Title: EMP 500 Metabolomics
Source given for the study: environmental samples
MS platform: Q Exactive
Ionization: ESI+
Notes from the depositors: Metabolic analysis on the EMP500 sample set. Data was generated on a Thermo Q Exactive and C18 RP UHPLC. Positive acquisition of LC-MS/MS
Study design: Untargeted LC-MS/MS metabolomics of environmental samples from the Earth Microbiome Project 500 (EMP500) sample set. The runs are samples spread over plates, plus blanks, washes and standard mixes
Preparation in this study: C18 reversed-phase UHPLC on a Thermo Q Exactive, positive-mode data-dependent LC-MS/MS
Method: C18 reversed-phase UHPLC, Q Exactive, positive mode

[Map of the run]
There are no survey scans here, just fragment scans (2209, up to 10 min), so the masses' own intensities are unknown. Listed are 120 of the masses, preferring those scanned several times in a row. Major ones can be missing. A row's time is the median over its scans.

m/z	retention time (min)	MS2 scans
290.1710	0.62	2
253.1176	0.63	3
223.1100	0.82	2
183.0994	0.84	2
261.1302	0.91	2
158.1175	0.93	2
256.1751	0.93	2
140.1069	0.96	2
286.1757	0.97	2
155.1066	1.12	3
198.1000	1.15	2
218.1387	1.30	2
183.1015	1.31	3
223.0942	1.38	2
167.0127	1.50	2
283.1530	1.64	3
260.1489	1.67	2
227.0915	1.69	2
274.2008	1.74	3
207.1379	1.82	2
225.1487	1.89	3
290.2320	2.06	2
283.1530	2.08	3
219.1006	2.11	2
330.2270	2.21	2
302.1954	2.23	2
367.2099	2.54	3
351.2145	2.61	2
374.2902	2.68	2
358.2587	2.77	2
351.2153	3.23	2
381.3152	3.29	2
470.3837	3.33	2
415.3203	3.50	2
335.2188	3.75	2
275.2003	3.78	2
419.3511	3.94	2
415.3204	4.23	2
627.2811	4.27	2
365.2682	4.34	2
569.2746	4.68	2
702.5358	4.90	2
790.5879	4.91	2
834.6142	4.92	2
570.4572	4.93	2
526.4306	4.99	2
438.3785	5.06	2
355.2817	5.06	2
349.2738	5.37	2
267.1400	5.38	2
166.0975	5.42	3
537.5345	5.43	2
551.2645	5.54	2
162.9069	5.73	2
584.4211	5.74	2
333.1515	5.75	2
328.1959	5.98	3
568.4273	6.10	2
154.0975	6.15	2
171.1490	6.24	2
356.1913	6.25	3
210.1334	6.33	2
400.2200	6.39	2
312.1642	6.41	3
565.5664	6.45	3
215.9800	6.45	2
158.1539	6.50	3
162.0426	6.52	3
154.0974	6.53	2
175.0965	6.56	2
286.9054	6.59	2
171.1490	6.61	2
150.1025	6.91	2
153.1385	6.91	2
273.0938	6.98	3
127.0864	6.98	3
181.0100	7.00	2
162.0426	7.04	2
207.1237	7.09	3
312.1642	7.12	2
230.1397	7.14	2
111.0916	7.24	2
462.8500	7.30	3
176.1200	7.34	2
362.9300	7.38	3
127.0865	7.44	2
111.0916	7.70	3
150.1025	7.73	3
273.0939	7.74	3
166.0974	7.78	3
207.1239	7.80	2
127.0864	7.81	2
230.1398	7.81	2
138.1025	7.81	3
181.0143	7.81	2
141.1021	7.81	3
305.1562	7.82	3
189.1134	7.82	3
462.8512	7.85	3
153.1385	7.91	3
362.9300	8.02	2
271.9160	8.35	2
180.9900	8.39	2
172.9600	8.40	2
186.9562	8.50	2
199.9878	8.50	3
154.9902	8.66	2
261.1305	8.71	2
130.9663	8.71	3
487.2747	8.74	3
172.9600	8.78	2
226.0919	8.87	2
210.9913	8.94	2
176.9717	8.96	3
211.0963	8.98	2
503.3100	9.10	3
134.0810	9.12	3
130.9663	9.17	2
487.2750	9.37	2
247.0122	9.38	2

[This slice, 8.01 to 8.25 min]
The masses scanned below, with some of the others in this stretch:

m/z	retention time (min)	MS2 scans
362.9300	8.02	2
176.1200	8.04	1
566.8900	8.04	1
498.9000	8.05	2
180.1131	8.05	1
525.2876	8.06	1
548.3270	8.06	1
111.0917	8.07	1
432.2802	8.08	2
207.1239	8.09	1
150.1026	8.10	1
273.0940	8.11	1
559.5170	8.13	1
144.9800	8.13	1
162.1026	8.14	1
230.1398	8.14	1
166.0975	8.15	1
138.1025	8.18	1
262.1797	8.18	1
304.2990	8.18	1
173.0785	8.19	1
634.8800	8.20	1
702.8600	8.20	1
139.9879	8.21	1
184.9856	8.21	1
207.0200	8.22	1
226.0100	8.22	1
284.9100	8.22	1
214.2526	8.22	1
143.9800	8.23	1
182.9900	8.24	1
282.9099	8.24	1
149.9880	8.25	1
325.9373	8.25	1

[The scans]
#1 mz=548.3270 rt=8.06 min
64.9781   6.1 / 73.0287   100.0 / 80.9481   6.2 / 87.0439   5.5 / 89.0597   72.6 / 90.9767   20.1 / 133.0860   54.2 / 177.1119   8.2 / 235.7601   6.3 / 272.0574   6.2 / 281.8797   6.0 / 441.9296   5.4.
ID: Likely formula C23H46O13 ([M+NH4]+, ion C23H50NO13+). Confidence 0.85. Class: Carboxylic acids and derivatives.
Fragment ions:
  73.0287: C3H5O2+
  87.0439: C4H7O2+
  89.0597: C4H9O2+
  133.0860: C6H13O3+
  177.1119: C8H17O4+
Possible structures for C23H46O13 [M+NH4]+ (probability):
  O=COCCOCCOCCOCCOCCOCCOCCOCCOCCOCCOCCO (in silico): 0.20
  not listed: 0.80

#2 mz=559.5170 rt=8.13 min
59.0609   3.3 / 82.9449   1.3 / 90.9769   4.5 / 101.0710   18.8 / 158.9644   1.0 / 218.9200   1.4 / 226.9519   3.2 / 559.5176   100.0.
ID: Tentatively N-[2-(hexadecanoylamino)ethyl]hexadecanamide, CCCCCCCCCCCCCCCC(=O)NCCNC(=O)CCCCCCCCCCCCCCC or a related isomer (C34H68N2O2, [M+Na]+). Confidence 0.62. Class: Fatty Acyls. This ion alone may not settle the call.
Fragment ions:
  59.0609: C2H7N2+
  101.0710: C4H9N2O+
  559.5176: precursor

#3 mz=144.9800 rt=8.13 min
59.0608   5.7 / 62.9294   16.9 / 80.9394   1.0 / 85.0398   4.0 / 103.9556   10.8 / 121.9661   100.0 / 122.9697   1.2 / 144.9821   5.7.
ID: Reads as inorganic or metal-containing ion. A better scan would help confirm this. Confidence 0.78.

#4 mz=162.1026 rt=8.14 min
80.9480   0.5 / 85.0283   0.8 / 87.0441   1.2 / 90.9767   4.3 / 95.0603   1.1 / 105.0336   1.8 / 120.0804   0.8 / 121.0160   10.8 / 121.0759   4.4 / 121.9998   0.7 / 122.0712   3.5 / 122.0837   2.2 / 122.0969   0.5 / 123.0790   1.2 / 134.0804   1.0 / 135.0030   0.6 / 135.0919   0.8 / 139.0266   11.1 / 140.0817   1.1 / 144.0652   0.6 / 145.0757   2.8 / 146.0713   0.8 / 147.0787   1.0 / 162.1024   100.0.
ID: Ion formula C9H12N3+; adduct and structure open. A better scan would help confirm this.

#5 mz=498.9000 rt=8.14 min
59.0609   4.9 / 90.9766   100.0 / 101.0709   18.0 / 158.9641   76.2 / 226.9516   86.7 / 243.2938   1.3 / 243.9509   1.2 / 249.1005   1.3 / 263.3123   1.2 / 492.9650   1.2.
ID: Reads as salt cluster ion. Confidence 0.96.

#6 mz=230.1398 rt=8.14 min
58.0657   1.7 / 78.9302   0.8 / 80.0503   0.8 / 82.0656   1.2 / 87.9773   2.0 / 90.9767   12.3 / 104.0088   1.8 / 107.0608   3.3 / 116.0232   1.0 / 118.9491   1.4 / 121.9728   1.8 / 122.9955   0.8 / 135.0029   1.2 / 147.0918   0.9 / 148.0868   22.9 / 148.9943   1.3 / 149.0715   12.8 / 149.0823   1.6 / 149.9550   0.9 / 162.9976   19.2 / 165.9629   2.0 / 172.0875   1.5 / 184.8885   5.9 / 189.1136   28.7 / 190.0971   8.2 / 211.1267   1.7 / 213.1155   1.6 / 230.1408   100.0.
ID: Ion formula probably C12H16N5+.

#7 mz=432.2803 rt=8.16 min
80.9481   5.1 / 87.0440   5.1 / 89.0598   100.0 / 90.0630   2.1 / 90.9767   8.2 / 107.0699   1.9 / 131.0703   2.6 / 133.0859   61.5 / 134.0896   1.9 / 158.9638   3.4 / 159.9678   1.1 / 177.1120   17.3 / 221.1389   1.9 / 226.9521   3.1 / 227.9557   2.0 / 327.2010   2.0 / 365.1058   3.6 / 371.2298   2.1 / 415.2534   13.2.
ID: Likely Nonaethylene glycol, OCCOCCOCCOCCOCCOCCOCCOCCOCCO (C18H38O10, [M+NH4]+). Confidence 0.87. Class: Organooxygen compounds.
Fragment ions:
  87.0440: C4H7O2+
  89.0598: C4H9O2+ from *CCOCCO
  133.0859: C6H13O3+ from *CCOCCOCCO
  177.1120: C8H17O4+ from *CCOCCOCCOCCO
  415.2534: C18H39O10+ (loss of NH3)
Possible structures for C18H38O10 [M+NH4]+ (probability):
  Nonaethylene glycol, OCCOCCOCCOCCOCCOCCOCCOCCOCCO: 0.87
  not listed: 0.13

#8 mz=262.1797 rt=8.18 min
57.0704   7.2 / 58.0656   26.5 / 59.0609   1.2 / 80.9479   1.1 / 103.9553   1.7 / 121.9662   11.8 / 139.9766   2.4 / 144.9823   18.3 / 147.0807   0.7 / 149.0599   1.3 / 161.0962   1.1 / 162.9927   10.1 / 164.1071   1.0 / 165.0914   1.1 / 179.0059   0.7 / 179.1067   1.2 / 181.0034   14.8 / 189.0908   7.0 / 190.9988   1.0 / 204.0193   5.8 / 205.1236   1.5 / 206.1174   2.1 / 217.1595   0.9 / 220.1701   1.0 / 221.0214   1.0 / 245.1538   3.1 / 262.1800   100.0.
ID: Ion formula probably C16H24NO2+. A better scan would help confirm this.

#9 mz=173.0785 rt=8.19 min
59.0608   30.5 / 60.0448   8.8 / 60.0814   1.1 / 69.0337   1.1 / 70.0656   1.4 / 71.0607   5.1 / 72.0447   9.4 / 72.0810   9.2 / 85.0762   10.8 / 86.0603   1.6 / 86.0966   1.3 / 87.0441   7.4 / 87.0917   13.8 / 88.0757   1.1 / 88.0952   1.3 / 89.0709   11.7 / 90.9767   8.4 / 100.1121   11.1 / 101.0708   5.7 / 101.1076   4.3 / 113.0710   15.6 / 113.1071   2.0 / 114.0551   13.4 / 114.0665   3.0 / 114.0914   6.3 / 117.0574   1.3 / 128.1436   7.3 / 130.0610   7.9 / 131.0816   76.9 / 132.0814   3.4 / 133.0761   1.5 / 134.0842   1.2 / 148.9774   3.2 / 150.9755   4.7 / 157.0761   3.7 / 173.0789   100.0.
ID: Ion formula probably C6H14NaO4+. The call may need more than this one scan.

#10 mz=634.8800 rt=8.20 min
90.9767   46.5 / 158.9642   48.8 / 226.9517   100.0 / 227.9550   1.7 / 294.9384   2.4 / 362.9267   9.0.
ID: Reads as salt cluster ion. Confidence 0.80.

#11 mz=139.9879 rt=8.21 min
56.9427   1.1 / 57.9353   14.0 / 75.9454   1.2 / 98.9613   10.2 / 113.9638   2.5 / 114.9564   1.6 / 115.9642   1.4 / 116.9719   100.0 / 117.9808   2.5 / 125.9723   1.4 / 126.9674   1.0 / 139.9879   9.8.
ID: Reads as inorganic or metal-containing ion. Confidence 0.80.

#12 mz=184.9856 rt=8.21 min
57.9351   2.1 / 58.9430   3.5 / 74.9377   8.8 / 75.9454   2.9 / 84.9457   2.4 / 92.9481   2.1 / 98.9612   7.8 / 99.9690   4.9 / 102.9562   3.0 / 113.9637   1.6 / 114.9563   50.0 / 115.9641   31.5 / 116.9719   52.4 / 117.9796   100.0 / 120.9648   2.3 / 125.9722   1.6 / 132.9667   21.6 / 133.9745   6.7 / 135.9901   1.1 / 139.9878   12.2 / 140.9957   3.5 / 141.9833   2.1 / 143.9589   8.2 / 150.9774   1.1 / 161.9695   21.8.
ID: Reads as inorganic or metal-containing ion. Confidence 0.80.

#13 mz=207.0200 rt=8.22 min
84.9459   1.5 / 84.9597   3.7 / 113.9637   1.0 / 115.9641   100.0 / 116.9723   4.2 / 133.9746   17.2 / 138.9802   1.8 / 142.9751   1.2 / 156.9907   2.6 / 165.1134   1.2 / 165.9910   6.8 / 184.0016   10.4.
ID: Reads as inorganic or metal-containing ion. A better scan would help confirm this. Confidence 0.78.

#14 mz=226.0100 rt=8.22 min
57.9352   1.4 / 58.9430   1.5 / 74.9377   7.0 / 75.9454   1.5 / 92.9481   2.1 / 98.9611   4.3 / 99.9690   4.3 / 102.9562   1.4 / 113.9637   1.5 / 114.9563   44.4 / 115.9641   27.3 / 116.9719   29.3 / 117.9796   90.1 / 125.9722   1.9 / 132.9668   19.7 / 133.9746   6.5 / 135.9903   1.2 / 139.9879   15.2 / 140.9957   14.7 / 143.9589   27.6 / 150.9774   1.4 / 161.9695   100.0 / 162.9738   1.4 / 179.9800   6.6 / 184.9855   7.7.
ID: Reads as inorganic or metal-containing ion. Confidence 0.80.

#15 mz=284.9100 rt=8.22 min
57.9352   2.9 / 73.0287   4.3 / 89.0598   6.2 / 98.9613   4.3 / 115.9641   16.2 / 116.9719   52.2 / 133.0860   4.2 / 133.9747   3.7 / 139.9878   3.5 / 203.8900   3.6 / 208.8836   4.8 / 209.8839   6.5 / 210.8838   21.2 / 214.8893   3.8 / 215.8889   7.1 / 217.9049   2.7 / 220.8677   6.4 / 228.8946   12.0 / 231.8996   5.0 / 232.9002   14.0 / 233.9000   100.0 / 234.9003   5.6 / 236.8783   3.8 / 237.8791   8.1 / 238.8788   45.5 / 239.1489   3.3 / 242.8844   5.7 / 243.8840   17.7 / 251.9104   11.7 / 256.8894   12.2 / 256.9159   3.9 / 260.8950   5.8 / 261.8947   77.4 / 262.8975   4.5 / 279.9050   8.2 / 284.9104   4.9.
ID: Reads as inorganic or metal-containing ion. Confidence 0.80.

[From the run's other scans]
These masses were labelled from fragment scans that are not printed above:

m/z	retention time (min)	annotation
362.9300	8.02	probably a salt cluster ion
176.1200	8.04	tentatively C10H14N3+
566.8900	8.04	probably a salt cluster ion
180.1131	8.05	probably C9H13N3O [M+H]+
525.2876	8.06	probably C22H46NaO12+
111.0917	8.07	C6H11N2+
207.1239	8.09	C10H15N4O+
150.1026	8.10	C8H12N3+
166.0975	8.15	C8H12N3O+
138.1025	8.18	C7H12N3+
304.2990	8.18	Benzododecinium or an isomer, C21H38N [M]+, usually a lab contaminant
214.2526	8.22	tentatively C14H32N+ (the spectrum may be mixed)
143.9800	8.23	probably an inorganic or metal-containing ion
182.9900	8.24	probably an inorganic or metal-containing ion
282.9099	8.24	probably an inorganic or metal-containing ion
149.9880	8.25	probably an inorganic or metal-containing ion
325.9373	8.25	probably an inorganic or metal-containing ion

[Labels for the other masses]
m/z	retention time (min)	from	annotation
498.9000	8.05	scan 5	probably a salt cluster ion
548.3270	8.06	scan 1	probably C23H46O13 [M+NH4]+
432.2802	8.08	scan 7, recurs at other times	likely Nonaethylene glycol, C18H38O10 [M+NH4]+, usually a lab contaminant (perhaps background, or a peak's tail)
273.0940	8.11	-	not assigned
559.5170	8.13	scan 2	tentatively N-[2-(hexadecanoylamino)ethyl]hexadecanamide or an isomer, C34H68N2O2 [M+Na]+, usually a lab contaminant
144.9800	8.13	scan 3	probably an inorganic or metal-containing ion
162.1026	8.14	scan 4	probably C9H12N3+
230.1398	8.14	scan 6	tentatively C12H16N5+
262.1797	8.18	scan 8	tentatively C16H24NO2+
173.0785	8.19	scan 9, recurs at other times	tentatively C6H14NaO4+ (perhaps background, or a peak's tail)
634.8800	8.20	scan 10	probably a salt cluster ion
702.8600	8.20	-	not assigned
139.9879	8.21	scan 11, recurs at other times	probably an inorganic or metal-containing ion (perhaps background, or a peak's tail)
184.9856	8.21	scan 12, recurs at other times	probably an inorganic or metal-containing ion (perhaps background, or a peak's tail)
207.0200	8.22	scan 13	probably an inorganic or metal-containing ion
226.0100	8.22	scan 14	probably an inorganic or metal-containing ion
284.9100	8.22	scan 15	probably an inorganic or metal-containing ion